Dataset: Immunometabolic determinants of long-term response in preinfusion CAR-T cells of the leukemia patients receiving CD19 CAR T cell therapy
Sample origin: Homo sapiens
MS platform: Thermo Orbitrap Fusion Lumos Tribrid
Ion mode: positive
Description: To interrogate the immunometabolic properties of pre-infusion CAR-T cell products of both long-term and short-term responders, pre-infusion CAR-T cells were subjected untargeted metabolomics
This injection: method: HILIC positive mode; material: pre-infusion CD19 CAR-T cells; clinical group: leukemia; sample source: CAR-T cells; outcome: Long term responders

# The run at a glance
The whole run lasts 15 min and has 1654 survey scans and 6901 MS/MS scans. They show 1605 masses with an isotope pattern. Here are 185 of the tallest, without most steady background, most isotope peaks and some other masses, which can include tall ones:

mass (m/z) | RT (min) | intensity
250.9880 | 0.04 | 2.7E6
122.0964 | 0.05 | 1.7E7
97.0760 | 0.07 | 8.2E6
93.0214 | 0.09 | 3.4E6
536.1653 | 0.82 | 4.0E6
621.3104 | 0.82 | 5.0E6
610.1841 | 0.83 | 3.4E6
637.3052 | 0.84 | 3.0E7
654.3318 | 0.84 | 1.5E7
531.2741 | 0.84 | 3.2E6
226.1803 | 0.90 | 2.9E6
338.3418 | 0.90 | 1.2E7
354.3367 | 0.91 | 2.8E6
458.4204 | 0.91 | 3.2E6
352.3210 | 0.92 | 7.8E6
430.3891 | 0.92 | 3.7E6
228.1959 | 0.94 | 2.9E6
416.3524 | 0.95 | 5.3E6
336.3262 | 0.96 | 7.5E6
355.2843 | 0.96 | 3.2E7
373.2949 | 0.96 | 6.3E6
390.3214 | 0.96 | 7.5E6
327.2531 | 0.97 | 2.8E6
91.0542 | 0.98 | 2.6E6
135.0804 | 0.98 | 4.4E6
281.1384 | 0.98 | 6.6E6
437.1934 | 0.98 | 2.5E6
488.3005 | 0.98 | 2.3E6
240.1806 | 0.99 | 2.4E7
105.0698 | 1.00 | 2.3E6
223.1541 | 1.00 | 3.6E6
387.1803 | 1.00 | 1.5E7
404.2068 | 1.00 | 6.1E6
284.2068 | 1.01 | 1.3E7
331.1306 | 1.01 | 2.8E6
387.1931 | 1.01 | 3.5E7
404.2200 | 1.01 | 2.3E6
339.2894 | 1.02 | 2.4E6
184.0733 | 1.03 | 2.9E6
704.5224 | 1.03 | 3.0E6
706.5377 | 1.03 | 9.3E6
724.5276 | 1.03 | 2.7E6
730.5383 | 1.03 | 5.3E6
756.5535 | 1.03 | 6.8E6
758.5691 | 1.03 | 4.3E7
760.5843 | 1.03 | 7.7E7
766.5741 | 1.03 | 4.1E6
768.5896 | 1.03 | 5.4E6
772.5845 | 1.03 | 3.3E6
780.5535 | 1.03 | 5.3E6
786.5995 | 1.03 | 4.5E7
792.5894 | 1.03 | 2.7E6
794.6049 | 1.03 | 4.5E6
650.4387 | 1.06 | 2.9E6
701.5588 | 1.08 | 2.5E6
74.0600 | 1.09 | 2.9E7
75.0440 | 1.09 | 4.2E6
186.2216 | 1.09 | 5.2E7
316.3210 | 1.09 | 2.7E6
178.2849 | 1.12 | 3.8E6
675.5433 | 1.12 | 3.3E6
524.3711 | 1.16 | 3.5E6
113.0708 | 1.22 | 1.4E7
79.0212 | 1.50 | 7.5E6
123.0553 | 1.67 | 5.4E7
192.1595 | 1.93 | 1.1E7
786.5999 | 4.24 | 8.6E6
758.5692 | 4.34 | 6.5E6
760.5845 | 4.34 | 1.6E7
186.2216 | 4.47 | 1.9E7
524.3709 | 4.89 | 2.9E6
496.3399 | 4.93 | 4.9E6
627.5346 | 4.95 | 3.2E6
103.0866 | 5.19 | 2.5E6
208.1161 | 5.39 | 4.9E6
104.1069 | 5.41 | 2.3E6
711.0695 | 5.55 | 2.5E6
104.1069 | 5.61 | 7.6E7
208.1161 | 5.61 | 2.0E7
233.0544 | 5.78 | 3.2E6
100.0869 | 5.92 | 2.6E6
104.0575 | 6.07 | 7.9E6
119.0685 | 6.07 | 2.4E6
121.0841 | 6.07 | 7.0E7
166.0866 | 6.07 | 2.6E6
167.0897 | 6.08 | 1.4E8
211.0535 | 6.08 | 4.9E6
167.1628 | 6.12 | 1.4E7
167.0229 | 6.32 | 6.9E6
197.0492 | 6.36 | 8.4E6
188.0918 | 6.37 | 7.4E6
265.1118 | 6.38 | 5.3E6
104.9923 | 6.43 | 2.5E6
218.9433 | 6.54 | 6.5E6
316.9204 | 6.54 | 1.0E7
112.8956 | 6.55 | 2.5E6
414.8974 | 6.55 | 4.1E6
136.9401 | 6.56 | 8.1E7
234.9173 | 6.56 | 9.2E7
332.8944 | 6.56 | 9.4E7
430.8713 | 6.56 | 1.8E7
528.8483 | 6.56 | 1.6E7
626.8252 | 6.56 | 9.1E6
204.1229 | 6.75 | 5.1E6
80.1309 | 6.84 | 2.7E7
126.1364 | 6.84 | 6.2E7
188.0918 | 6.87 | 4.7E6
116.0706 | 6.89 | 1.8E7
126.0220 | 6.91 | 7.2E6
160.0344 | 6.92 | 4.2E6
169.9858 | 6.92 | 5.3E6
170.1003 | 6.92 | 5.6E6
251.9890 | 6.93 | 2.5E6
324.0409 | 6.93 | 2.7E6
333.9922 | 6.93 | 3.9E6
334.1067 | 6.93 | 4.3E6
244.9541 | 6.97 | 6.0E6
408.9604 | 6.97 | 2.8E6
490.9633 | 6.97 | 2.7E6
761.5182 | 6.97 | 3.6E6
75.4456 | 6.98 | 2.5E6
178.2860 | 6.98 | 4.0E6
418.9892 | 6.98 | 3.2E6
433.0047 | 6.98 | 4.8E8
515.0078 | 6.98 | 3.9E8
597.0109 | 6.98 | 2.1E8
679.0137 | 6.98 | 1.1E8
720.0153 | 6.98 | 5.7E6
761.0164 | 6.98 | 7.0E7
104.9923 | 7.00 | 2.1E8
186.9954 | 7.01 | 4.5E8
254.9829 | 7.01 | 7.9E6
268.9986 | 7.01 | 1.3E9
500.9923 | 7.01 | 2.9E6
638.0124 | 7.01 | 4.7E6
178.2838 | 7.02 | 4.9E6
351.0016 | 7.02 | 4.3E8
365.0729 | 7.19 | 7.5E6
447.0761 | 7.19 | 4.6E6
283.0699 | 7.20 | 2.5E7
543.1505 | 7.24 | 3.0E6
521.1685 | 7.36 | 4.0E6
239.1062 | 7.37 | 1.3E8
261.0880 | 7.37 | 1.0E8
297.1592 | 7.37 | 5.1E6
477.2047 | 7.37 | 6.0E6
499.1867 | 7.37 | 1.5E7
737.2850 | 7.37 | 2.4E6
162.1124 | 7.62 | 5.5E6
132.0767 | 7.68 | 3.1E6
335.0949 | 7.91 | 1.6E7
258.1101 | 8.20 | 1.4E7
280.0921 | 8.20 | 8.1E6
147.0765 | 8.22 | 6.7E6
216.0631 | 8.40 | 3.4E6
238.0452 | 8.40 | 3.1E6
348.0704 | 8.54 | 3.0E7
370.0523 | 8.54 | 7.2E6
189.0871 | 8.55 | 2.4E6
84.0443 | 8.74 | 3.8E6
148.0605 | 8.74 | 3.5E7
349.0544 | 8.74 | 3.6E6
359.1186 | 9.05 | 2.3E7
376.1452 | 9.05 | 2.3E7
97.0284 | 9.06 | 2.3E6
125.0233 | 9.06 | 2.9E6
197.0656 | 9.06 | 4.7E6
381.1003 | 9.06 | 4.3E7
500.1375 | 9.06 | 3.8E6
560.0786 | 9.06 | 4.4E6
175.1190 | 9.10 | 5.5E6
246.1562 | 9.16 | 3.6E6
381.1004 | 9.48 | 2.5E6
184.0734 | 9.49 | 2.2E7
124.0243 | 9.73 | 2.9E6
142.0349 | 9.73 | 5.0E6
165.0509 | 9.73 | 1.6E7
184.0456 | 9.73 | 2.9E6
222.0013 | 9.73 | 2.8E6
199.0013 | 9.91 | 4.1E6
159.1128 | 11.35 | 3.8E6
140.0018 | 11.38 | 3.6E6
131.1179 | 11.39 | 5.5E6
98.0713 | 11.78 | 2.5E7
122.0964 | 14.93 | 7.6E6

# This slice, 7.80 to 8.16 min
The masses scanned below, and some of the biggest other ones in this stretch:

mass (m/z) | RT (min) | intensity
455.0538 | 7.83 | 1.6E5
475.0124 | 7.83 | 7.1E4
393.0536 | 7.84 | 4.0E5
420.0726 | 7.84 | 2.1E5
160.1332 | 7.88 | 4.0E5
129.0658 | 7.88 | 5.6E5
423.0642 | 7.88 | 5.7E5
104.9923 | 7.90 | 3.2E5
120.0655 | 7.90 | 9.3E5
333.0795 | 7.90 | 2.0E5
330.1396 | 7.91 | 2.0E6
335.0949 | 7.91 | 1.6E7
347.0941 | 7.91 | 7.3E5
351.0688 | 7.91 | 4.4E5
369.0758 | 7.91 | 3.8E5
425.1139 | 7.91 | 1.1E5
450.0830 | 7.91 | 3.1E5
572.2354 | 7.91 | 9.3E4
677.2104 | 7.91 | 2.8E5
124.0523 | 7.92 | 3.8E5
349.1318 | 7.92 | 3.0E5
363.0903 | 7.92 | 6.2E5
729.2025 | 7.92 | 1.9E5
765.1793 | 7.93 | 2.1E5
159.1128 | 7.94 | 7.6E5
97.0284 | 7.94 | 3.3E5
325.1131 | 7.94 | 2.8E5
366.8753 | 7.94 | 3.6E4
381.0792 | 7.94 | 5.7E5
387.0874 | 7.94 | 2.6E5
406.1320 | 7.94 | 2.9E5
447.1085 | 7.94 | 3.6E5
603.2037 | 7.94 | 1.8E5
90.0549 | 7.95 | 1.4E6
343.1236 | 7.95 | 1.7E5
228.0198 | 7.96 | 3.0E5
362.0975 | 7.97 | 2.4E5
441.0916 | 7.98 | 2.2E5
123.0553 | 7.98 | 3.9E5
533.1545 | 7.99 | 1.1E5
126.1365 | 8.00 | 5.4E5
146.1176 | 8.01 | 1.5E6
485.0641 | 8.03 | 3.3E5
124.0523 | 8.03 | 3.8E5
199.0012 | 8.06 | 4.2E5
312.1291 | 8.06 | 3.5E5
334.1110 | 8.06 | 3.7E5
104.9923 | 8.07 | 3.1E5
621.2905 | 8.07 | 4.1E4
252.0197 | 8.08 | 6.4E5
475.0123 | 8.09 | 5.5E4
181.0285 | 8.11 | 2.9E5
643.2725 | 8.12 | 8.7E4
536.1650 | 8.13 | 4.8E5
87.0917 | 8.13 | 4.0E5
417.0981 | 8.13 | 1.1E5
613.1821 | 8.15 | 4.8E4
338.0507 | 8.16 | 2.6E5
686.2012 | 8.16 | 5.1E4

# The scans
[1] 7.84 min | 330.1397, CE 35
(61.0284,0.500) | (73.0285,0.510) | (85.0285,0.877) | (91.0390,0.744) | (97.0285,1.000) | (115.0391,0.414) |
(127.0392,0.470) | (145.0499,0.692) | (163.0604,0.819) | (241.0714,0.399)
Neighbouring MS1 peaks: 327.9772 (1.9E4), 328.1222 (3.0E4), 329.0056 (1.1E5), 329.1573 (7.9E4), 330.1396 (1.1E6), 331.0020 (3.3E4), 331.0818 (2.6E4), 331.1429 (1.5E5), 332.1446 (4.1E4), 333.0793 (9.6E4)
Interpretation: Fragment formulas: 163.0604 C6H11O5+, 145.0499 C6H9O4+, 97.0285 C5H5O2+, 91.0390 C3H7O3+, 85.0285 C4H5O2+, 73.0285 C3H5O2+. C11H24NO10+; most likely C11H20O10 as [M+NH4]+. No structure assigned.
Ranked candidates for C11H20O10 [M+NH4]+: Vicianose, OC1COC(OCC2OC(O)C(O)C(O)C2O)C(O)C1O, p=0.14 | Glcp-(1<->1)-Xylp, OCC1OC(OC2OCC(O)C(O)C2O)C(O)C(O)C1O, p=0.07 | Galactose-beta-1,4-xylose, OCC1OC(OC2COC(O)C(O)C2O)C(O)C(O)C1O, p=0.07 | sambubiose, OCC1OC(O)C(OC2OCC(O)C(O)C2O)C(O)C1O, p=0.04 | beta-Gal-(1->3)-Ara, OCC1OC(OC2C(O)COC(O)C2O)C(O)C(O)C1O, p=0.04 | something else, p=0.64

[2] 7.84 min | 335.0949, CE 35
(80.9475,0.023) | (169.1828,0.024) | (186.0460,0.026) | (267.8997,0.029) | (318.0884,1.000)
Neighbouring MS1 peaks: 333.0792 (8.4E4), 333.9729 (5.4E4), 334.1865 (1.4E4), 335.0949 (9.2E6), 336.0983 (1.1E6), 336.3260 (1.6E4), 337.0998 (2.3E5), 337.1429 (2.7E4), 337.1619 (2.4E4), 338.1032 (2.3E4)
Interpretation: Appears at about the same time as scan 1, and together they fit one molecule, C11H20O10, as [M+NH4]+ there and [M+Na]+ here. So this ion is probably C11H20NaO10+.

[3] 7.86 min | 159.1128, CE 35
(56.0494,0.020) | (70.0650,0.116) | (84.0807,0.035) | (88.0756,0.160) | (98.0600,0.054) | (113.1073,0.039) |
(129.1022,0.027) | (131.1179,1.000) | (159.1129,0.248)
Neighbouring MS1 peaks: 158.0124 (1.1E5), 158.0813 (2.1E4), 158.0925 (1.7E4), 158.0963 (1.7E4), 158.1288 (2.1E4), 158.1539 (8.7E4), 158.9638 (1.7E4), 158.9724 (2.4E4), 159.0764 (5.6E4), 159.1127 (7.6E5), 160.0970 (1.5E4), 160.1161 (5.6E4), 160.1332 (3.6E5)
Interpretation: Mass differences fit CO to 131.1179. Assigned ions: 131.1179 C6H15N2O+, 88.0756 C4H10NO+. Likely 4-(2-hydroxyethyl)piperazine-1-carbaldehyde, O=CN1CCN(CCO)CC1 (C7H14N2O2, [M+H]+).
Ranked candidates for C7H14N2O2 [M+H]+: 4-(2-hydroxyethyl)piperazine-1-carbaldehyde, O=CN1CCN(CCO)CC1, p=0.74 | 1-(2-hydroxyethyl)-3-methylpiperazin-2-one, CC1NCCN(CCO)C1=O, p=0.03 | something else, p=0.23

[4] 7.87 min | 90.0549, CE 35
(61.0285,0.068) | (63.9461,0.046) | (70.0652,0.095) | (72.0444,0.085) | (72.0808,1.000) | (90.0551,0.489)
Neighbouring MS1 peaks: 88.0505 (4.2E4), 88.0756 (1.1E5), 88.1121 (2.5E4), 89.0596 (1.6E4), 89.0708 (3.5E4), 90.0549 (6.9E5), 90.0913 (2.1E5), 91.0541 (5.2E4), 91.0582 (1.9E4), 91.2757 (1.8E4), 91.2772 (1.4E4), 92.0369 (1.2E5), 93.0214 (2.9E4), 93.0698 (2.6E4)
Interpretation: Peaks explained: 72.0444 C3H6NO+, 61.0285 C2H5O2+. The ion is C3H8NO2+.

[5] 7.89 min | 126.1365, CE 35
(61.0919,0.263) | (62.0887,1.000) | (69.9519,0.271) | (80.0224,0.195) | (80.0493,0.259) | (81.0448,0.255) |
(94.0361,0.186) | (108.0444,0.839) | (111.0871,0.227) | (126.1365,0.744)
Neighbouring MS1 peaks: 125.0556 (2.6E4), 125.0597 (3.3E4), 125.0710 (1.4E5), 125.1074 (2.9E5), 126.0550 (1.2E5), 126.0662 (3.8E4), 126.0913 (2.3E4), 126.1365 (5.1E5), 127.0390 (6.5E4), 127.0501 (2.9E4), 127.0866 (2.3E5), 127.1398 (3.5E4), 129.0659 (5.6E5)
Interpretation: Formula: undetermined. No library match.

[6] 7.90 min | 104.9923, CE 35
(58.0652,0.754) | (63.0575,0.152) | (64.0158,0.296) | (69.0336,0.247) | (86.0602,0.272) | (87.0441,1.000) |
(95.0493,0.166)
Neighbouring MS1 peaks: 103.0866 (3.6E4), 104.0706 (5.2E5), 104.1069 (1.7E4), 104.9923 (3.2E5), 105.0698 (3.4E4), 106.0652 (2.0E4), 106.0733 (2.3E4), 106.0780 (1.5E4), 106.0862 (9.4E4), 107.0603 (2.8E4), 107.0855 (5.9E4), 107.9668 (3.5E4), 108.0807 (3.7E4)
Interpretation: Formula: undetermined. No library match.

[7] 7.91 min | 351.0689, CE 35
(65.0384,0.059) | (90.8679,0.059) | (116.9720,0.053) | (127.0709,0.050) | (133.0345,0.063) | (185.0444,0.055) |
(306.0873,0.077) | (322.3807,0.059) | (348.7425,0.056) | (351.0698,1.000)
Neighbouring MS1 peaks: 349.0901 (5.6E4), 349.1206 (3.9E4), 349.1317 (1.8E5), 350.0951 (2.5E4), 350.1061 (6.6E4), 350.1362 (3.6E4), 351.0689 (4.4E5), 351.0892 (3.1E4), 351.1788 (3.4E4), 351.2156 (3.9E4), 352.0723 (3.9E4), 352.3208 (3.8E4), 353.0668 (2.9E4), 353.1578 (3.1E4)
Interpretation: Appears at about the same time as scan 1, and the two masses fit one molecule, C11H20O10, as [M+NH4]+ there and [M+K]+ here. That would make the ion C11H20KO10+.

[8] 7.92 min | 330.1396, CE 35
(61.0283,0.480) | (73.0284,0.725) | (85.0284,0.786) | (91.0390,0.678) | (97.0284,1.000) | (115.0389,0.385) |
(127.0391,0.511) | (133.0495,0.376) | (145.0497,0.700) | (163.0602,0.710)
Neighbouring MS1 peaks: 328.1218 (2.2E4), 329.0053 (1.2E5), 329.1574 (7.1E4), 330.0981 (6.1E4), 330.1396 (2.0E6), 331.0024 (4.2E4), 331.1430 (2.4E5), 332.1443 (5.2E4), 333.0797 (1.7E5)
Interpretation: Assigned ions: 163.0602 C6H11O5+, 145.0497 C6H9O4+, 97.0284 C5H5O2+, 91.0390 C3H7O3+, 85.0284 C4H5O2+, 73.0284 C3H5O2+. The ion is C11H24NO10+. Class: Organooxygen compounds.

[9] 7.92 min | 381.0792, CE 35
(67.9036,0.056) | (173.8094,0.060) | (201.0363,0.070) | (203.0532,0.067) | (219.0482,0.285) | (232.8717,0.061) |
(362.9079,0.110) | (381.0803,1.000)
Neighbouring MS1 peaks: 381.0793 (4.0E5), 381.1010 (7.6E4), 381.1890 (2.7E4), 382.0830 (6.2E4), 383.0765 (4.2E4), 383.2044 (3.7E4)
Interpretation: C15H18NaO10+; most likely C15H18O10 as [M+Na]+. No structure assigned. A better scan would help confirm this.
Ranked candidates for C15H18O10 [M+Na]+: O=C(C=Cc1ccc(O)c(O)c1)OOCC1OC(O)C(O)C(O)C1O, p=0.11 | something else, p=0.89

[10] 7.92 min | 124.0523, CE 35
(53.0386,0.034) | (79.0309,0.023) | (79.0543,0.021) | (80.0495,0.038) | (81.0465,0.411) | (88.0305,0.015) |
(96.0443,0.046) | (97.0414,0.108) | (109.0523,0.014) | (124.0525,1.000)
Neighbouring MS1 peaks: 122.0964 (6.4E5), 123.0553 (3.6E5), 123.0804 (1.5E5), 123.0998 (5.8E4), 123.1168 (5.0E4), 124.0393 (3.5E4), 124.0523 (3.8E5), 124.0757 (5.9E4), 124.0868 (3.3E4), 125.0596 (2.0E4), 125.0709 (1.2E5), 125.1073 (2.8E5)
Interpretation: Mass differences fit HCN to 97.0414, HNCO to 81.0465. By mass alone: 96.0443 C5H6NO+, 80.0495 C5H6N+, 79.0543 C6H7+, 53.0386 C4H5+. Formula: undetermined. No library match.

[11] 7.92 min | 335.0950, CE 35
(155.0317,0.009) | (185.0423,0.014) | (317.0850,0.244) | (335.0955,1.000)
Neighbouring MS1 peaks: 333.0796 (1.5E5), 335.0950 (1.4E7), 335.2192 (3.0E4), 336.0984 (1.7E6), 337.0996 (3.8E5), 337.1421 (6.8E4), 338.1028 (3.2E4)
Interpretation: Elutes with scan 1, and the two masses fit one molecule, C11H20O10, as [M+NH4]+ there and [M+Na]+ here. That would make the ion C11H20NaO10+.
Ranked candidates for C11H20O10 [M+Na]+: Gaxilose, O=CC(O)C(O)C(CO)OC1OC(CO)C(O)C(O)C1O, p=0.20 | 2-O-b-Galactopyranosyl-xylose, OCC1OC(OC2C(O)OCC(O)C2O)C(O)C(O)C1O, p=0.11 | Galactose-beta-1,4-xylose, OCC1OC(OC2COC(O)C(O)C2O)C(O)C(O)C1O, p=0.09 | beta-Gal-(1->3)-Ara, OCC1OC(OC2C(O)COC(O)C2O)C(O)C(O)C1O, p=0.08 | something else, p=0.52

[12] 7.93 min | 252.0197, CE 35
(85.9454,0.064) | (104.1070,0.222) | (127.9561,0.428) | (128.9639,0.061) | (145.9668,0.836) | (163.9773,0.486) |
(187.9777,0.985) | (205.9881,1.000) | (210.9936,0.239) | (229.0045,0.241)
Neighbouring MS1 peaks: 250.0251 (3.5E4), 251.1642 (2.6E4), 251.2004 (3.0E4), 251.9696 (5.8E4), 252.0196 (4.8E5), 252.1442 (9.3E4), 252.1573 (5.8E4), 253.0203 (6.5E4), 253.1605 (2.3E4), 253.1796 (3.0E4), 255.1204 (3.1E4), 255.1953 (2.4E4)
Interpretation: Likely inorganic or metal-containing ion.

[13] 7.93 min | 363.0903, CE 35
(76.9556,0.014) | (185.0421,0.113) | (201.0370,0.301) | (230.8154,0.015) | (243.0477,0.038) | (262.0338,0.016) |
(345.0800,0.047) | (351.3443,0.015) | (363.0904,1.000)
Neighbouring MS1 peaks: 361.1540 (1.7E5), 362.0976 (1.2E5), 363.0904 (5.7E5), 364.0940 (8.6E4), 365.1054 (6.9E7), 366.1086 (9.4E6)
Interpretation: Mass differences fit H2O to 345.0800, C6H10O5 to 201.0370. C12H20NaO11+; most likely C12H20O11 as [M+Na]+. No structure assigned.
Ranked candidates for C12H20O11 [M+Na]+: lactobiono-1,5-lactone, O=C1OC(CO)C(OC2OC(CO)C(O)C(O)C2O)C(O)C1O, p=0.35 | CC1OC(O)(OC2C(=O)OC(C(O)CO)C2O)C(O)C(O)C1O, p=0.04 | something else, p=0.61

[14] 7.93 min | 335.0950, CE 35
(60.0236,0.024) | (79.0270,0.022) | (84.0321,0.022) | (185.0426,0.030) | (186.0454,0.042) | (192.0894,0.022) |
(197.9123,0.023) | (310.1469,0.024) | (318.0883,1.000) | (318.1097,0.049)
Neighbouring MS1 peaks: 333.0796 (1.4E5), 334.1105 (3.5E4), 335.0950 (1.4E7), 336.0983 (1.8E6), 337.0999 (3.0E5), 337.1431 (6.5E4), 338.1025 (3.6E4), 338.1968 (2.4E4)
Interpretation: Comes out with scan 1, and the two masses fit one molecule, C11H20O10, as [M+NH4]+ there and [M+Na]+ here. So this ion is probably C11H20NaO10+.

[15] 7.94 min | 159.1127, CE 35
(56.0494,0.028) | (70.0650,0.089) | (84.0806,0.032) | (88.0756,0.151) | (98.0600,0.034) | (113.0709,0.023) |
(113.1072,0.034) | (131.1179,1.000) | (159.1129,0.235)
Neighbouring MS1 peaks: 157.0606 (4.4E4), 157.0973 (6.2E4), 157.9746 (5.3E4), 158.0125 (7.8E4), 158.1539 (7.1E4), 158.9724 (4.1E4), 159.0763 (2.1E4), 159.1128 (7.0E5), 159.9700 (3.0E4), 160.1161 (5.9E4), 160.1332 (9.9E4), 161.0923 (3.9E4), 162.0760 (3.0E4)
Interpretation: Mass differences fit CO to 131.1179. Fragments: 131.1179 C6H15N2O+, 88.0756 C4H10NO+, 70.0650 C4H8N+. Likely 4-(2-hydroxyethyl)piperazine-1-carbaldehyde, O=CN1CCN(CCO)CC1 (C7H14N2O2, [M+H]+). Class: Diazinanes.
Ranked candidates for C7H14N2O2 [M+H]+: 4-(2-hydroxyethyl)piperazine-1-carbaldehyde, O=CN1CCN(CCO)CC1, p=0.74 | 1-(2-hydroxyethyl)-3-methylpiperazin-2-one, CC1NCCN(CCO)C1=O, p=0.03 | something else, p=0.23

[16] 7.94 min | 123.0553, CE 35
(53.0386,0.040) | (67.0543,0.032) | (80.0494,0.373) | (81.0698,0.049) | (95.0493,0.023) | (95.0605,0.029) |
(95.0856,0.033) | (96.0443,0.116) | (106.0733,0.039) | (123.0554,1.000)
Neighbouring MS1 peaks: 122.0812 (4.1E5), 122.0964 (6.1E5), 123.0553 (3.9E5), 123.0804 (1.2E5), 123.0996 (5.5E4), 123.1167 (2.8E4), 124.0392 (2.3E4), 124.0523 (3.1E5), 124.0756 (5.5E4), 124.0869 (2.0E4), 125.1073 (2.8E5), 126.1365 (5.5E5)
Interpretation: Mass differences fit HCN to 96.0443, HNCO to 80.0494. [M+H]+ of C6H6N2O; probably Nicotinamide, NC(=O)c1cccnc1 or a near isomer. Class: Pyridines and derivatives.
Ranked candidates for C6H6N2O [M+H]+: Nicotinamide, NC(=O)c1cccnc1, p=0.47 | something else, p=0.53

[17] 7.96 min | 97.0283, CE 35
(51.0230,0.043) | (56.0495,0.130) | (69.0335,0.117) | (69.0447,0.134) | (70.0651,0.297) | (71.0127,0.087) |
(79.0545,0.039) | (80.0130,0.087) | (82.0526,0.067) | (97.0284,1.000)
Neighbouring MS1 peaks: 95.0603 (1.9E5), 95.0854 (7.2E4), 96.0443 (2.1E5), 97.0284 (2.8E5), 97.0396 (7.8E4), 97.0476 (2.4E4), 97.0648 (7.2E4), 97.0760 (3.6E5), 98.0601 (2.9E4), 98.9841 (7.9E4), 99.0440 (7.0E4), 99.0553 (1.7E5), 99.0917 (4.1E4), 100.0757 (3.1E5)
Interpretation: Comes out with scan 1, whose fragments include this mass, so it may be a piece broken off in the ion source. Going by this scan only: Mass differences fit CO to 69.0335. By mass alone: 71.0127 C3H3O2+, 69.0335 C4H5O+, 51.0230 C4H3+. Formula: undetermined. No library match. The spectrum may be mixed.

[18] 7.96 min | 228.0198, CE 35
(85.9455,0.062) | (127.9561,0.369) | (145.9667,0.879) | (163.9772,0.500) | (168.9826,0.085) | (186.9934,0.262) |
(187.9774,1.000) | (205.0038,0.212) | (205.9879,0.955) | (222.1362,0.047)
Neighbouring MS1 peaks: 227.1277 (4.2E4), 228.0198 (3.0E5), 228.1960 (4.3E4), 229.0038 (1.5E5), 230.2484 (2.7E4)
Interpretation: Likely inorganic or metal-containing ion.

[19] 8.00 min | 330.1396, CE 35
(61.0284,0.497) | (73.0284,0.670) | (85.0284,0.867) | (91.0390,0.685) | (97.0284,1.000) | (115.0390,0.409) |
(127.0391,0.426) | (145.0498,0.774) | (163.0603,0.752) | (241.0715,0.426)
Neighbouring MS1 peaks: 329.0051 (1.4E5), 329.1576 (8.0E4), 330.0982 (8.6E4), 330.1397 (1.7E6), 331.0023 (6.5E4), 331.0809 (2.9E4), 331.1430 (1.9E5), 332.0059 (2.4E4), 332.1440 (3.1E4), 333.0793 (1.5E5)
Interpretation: Fragments: 163.0603 C6H11O5+, 145.0498 C6H9O4+, 97.0284 C5H5O2+, 85.0284 C4H5O2+. C11H24NO10+; most likely C11H20O10 as [M+NH4]+. No structure assigned. Class: Organooxygen compounds.
Ranked candidates for C11H20O10 [M+NH4]+: Vicianose, OC1COC(OCC2OC(O)C(O)C(O)C2O)C(O)C1O, p=0.14 | Glcp-(1<->1)-Xylp, OCC1OC(OC2OCC(O)C(O)C2O)C(O)C(O)C1O, p=0.07 | Galactose-beta-1,4-xylose, OCC1OC(OC2COC(O)C(O)C2O)C(O)C(O)C1O, p=0.07 | sambubiose, OCC1OC(O)C(OC2OCC(O)C(O)C2O)C(O)C1O, p=0.04 | beta-Gal-(1->3)-Ara, OCC1OC(OC2C(O)COC(O)C2O)C(O)C(O)C1O, p=0.04 | something else, p=0.64

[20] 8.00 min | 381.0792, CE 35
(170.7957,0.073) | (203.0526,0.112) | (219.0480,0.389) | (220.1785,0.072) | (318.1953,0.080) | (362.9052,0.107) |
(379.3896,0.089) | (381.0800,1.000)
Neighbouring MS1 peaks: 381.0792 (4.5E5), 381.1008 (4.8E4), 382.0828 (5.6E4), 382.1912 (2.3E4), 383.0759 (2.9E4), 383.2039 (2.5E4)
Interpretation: C15H18NaO10+; most likely C15H18O10 as [M+Na]+. No structure assigned. A better scan would help confirm this.
Ranked candidates for C15H18O10 [M+Na]+: O=C(C=Cc1ccc(O)c(O)c1)OOCC1OC(O)C(O)C(O)C1O, p=0.11 | something else, p=0.89

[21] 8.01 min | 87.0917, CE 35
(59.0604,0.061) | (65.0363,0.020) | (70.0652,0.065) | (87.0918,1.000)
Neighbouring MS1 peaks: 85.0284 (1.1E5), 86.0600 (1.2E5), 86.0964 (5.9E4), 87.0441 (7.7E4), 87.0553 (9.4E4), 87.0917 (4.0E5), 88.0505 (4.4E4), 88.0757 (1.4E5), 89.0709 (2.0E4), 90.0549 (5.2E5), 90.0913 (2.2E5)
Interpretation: Mass differences fit NH3 to 70.0652, C2H4 to 59.0604. Peaks explained: 70.0652 C4H8N+, 59.0604 C2H7N2+. C4H11N2+; most likely C4H10N2 as [M+H]+. No structure assigned.
Ranked candidates for C4H10N2 [M+H]+: 2-ethylaziridin-1-amine, CCC1CN1N, p=0.06 | 1-ethenyl-1-ethylhydrazine, C=CN(N)CC, p=0.06 | 1,3-dimethylaziridin-2-amine, CC1C(N)N1C, p=0.05 | something else, p=0.83

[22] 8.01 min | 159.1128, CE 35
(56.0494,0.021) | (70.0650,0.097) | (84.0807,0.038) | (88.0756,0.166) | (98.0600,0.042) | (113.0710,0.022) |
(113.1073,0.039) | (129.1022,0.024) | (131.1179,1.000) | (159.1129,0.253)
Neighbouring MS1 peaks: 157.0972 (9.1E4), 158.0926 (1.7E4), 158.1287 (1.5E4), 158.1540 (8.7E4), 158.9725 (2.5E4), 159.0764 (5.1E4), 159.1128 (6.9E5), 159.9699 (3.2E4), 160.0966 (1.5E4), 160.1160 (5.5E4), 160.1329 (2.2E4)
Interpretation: Mass differences fit CO to 131.1179. Assigned product ions: 131.1179 C6H15N2O+, 88.0756 C4H10NO+, 70.0650 C4H8N+. Likely 4-(2-hydroxyethyl)piperazine-1-carbaldehyde, O=CN1CCN(CCO)CC1 (C7H14N2O2, [M+H]+). Class: Diazinanes.
Ranked candidates for C7H14N2O2 [M+H]+: 4-(2-hydroxyethyl)piperazine-1-carbaldehyde, O=CN1CCN(CCO)CC1, p=0.74 | 1-(2-hydroxyethyl)-3-methylpiperazin-2-one, CC1NCCN(CCO)C1=O, p=0.03 | something else, p=0.23

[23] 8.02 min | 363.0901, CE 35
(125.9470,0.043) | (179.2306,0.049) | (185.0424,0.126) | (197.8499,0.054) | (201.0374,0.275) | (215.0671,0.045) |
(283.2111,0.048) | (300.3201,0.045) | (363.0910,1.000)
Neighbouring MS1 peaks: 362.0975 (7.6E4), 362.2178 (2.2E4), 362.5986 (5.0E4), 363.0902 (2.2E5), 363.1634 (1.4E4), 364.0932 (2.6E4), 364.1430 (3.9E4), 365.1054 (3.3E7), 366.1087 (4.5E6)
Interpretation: Mass differences fit C6H10O5 to 201.0374. C12H20NaO11+; most likely C12H20O11 as [M+Na]+. No structure assigned. A better scan would help confirm this.
Ranked candidates for C12H20O11 [M+Na]+: lactobiono-1,5-lactone, O=C1OC(CO)C(OC2OC(CO)C(O)C(O)C2O)C(O)C1O, p=0.28 | CC1OC(O)(OC2C(=O)OC(C(O)CO)C2O)C(O)C(O)C1O, p=0.03 | something else, p=0.69

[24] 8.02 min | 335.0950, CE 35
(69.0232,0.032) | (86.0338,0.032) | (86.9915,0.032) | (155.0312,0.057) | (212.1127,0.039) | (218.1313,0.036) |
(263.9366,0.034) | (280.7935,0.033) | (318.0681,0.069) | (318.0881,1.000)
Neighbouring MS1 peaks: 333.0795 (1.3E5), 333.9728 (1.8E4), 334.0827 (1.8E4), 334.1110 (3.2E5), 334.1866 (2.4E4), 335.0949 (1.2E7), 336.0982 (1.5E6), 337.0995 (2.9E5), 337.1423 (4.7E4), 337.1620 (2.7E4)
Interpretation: Elutes with scan 1, and the two masses fit one molecule, C11H20O10, as [M+NH4]+ there and [M+Na]+ here. So this ion is probably C11H20NaO10+.

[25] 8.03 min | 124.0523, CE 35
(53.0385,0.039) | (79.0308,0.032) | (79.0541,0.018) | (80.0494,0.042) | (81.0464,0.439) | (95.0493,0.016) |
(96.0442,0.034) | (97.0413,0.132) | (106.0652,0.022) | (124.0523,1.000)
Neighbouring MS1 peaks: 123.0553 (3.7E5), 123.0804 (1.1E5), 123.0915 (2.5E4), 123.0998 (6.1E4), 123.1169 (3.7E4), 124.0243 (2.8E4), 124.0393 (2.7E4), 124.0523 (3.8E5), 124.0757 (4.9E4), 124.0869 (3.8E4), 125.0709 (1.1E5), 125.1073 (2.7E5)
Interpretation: Mass differences fit HCN to 97.0413, HNCO to 81.0464. By mass alone: 96.0442 C5H6NO+, 80.0494 C5H6N+, 53.0385 C4H5+. Formula: undetermined. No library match.

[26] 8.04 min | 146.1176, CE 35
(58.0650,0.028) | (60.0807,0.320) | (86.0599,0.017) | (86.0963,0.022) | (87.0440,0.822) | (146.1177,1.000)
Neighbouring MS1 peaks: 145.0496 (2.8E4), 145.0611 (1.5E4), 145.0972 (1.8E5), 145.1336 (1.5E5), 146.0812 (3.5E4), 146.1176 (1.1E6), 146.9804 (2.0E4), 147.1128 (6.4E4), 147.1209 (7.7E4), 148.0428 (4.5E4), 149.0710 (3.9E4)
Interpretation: Fragment formulas: 87.0440 C4H7O2+, 60.0807 C3H10N+. The ion is C7H16NO2+.

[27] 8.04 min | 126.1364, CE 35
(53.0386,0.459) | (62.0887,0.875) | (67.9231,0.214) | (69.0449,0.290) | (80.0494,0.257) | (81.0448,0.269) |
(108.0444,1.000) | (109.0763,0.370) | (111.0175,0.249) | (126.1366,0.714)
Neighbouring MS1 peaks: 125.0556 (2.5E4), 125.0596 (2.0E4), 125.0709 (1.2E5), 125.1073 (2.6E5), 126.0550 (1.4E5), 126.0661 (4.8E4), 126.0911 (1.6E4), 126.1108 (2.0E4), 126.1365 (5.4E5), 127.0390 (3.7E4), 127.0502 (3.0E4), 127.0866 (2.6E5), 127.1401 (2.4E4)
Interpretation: Formula: undetermined. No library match.

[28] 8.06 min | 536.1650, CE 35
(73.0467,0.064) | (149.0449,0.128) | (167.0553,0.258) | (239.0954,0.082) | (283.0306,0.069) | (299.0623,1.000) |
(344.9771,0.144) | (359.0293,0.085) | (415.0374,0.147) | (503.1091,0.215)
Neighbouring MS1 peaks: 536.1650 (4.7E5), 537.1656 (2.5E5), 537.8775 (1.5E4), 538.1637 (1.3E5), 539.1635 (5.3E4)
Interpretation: Likely siloxane background ion.

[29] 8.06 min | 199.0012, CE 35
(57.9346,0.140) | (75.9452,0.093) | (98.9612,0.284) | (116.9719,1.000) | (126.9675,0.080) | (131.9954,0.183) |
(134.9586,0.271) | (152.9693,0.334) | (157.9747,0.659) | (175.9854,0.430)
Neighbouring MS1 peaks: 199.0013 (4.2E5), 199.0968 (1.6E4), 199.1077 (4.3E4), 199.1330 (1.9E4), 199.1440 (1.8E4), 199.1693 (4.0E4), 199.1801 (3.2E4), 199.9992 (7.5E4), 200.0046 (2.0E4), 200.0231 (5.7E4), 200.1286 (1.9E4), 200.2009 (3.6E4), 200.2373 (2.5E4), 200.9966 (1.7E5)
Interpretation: Likely inorganic or metal-containing ion.

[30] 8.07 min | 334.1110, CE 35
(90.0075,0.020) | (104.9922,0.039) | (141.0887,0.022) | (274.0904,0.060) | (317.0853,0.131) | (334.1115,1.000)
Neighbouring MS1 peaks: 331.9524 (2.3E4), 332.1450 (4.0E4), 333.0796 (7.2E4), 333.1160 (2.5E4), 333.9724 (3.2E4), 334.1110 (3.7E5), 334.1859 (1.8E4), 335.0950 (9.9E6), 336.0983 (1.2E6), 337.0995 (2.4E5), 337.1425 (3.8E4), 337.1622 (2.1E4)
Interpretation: The ion is C11H21NNaO9+. Another ion of the same compound would help confirm this.

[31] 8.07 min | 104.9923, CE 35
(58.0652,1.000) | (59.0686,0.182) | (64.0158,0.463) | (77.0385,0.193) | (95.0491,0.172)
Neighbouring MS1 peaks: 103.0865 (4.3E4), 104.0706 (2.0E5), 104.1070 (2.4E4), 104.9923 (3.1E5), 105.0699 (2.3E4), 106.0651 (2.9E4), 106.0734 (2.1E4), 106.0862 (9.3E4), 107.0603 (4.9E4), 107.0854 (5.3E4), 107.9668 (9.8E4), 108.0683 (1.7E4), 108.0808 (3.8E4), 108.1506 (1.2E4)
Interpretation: Formula: undetermined. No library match.

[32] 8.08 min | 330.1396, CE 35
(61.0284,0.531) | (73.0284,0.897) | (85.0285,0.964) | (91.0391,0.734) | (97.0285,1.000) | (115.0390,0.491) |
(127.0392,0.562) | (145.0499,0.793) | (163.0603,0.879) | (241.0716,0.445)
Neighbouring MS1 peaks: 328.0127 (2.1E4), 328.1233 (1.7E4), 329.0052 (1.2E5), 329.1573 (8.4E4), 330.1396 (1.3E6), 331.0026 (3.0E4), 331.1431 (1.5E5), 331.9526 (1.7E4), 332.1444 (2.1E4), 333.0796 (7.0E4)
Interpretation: Assigned ions: 97.0285 C5H5O2+, 85.0285 C4H5O2+. C11H24NO10+; most likely C11H20O10 as [M+NH4]+. No structure assigned. Class: Organooxygen compounds.
Ranked candidates for C11H20O10 [M+NH4]+: Vicianose, OC1COC(OCC2OC(O)C(O)C(O)C2O)C(O)C1O, p=0.14 | Glcp-(1<->1)-Xylp, OCC1OC(OC2OCC(O)C(O)C2O)C(O)C(O)C1O, p=0.07 | Galactose-beta-1,4-xylose, OCC1OC(OC2COC(O)C(O)C2O)C(O)C(O)C1O, p=0.07 | sambubiose, OCC1OC(O)C(OC2OCC(O)C(O)C2O)C(O)C1O, p=0.04 | beta-Gal-(1->3)-Ara, OCC1OC(OC2C(O)COC(O)C2O)C(O)C(O)C1O, p=0.04 | something else, p=0.64

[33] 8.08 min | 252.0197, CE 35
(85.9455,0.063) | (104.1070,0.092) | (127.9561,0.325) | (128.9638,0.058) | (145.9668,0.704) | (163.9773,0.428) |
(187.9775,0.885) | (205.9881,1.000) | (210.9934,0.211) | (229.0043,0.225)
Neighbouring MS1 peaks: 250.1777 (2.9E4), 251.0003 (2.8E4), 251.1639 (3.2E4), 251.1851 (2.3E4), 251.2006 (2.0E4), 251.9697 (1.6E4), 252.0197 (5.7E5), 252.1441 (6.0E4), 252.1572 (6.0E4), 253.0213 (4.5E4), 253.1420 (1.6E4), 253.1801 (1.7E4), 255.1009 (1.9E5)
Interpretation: Likely inorganic or metal-containing ion.

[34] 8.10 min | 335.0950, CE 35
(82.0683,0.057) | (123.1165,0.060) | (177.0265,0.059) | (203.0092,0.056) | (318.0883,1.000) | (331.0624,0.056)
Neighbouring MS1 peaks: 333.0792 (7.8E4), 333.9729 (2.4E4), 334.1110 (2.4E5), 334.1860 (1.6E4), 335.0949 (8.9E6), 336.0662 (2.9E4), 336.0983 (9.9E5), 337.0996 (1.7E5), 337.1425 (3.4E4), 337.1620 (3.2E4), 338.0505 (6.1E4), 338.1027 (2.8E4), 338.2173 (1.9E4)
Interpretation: This mass peaks at the same time as that of scan 1, and the two masses fit one molecule, C11H20O10, as [M+NH4]+ there and [M+Na]+ here. The ion is then C11H20NaO10+.

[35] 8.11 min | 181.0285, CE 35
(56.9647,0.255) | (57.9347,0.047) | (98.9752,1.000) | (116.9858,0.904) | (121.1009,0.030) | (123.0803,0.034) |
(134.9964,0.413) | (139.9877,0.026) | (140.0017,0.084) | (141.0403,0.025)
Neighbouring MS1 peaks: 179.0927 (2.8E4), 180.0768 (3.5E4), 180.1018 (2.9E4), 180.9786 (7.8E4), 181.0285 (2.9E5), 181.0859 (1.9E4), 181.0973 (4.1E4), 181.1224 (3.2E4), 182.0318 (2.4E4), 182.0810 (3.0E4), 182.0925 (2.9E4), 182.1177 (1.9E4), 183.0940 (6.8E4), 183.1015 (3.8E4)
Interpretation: Likely inorganic or metal-containing ion.

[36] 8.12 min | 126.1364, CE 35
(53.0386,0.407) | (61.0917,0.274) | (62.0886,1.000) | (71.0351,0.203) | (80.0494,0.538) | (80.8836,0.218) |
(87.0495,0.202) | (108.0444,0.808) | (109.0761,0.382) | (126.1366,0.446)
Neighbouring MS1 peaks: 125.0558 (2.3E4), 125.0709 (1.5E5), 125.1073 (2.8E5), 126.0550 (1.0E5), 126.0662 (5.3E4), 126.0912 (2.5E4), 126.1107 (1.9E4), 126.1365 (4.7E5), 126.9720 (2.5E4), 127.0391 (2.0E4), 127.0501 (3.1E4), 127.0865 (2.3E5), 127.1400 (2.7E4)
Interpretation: Formula: undetermined. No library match.

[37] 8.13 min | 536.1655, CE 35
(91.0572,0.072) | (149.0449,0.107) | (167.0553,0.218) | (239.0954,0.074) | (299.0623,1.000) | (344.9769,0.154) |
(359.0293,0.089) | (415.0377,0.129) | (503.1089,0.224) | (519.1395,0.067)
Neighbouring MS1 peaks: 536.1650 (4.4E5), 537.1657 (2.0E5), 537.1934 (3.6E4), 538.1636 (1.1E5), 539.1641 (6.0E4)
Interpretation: Likely siloxane background ion.

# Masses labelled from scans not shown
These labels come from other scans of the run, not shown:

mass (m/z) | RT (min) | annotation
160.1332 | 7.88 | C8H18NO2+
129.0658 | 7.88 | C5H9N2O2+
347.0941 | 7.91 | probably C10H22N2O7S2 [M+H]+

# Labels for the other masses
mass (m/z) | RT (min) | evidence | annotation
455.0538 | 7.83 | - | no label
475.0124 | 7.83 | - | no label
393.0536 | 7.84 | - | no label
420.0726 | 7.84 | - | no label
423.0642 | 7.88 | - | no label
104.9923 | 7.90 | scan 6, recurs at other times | no label (perhaps background, or a peak's tail)
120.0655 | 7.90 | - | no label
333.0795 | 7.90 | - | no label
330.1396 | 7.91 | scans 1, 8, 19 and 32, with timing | probably [M+NH4]+ of the molecule that gives 335.0949 (C11H20O10)
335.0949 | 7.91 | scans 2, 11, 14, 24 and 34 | probably C11H20O10 [M+Na]+
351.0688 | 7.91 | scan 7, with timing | probably [M+K]+ of the molecule that gives 335.0949 (C11H20O10)
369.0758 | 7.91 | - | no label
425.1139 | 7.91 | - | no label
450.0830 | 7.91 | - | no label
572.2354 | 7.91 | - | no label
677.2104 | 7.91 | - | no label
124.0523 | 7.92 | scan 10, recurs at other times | no label (perhaps background, or a peak's tail)
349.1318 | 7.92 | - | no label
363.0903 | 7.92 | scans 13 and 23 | probably C12H20O11 [M+Na]+
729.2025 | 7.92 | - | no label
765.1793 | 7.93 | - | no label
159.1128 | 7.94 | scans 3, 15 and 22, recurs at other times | likely 4-(2-hydroxyethyl)piperazine-1-carbaldehyde, C7H14N2O2 [M+H]+, usually a lab contaminant (perhaps background, or a peak's tail)
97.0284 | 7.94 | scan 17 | no label
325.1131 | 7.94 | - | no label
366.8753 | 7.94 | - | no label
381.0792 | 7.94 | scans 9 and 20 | probably C15H18O10 [M+Na]+
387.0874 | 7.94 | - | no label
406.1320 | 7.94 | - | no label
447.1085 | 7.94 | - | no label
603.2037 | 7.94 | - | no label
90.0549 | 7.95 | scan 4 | probably C3H8NO2+
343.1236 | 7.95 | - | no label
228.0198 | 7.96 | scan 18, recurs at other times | probably an inorganic or metal-containing ion (perhaps background, or a peak's tail)
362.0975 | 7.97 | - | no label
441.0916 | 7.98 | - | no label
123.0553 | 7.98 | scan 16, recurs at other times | likely Nicotinamide or an isomer, C6H6N2O [M+H]+ (perhaps background, or a peak's tail)
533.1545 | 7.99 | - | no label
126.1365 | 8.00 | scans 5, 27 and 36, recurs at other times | no label (perhaps background, or a peak's tail)
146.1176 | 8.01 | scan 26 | C7H16NO2+
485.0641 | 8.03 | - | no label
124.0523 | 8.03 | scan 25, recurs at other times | no label (perhaps background, or a peak's tail)
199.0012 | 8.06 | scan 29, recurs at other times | probably an inorganic or metal-containing ion (perhaps background, or a peak's tail)
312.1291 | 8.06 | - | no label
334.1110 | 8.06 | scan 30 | probably C11H21NNaO9+
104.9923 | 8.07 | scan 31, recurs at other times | no label (perhaps background, or a peak's tail)
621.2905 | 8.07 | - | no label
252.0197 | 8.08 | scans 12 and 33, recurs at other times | probably an inorganic or metal-containing ion (perhaps background, or a peak's tail)
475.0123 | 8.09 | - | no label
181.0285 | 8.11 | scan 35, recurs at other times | probably an inorganic or metal-containing ion (perhaps background, or a peak's tail)
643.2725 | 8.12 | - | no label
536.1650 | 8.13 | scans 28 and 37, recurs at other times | probably a siloxane background ion (perhaps background, or a peak's tail)
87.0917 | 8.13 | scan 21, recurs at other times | probably C4H10N2 [M+H]+ (perhaps background, or a peak's tail)
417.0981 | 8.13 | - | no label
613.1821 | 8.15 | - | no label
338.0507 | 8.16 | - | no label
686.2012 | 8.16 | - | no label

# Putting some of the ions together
- At 7.91 min, 3 masses probably come from one molecule, C11H20O10: 335.0949 [M+Na]+, 330.1396 [M+NH4]+ and 351.0688 [M+K]+.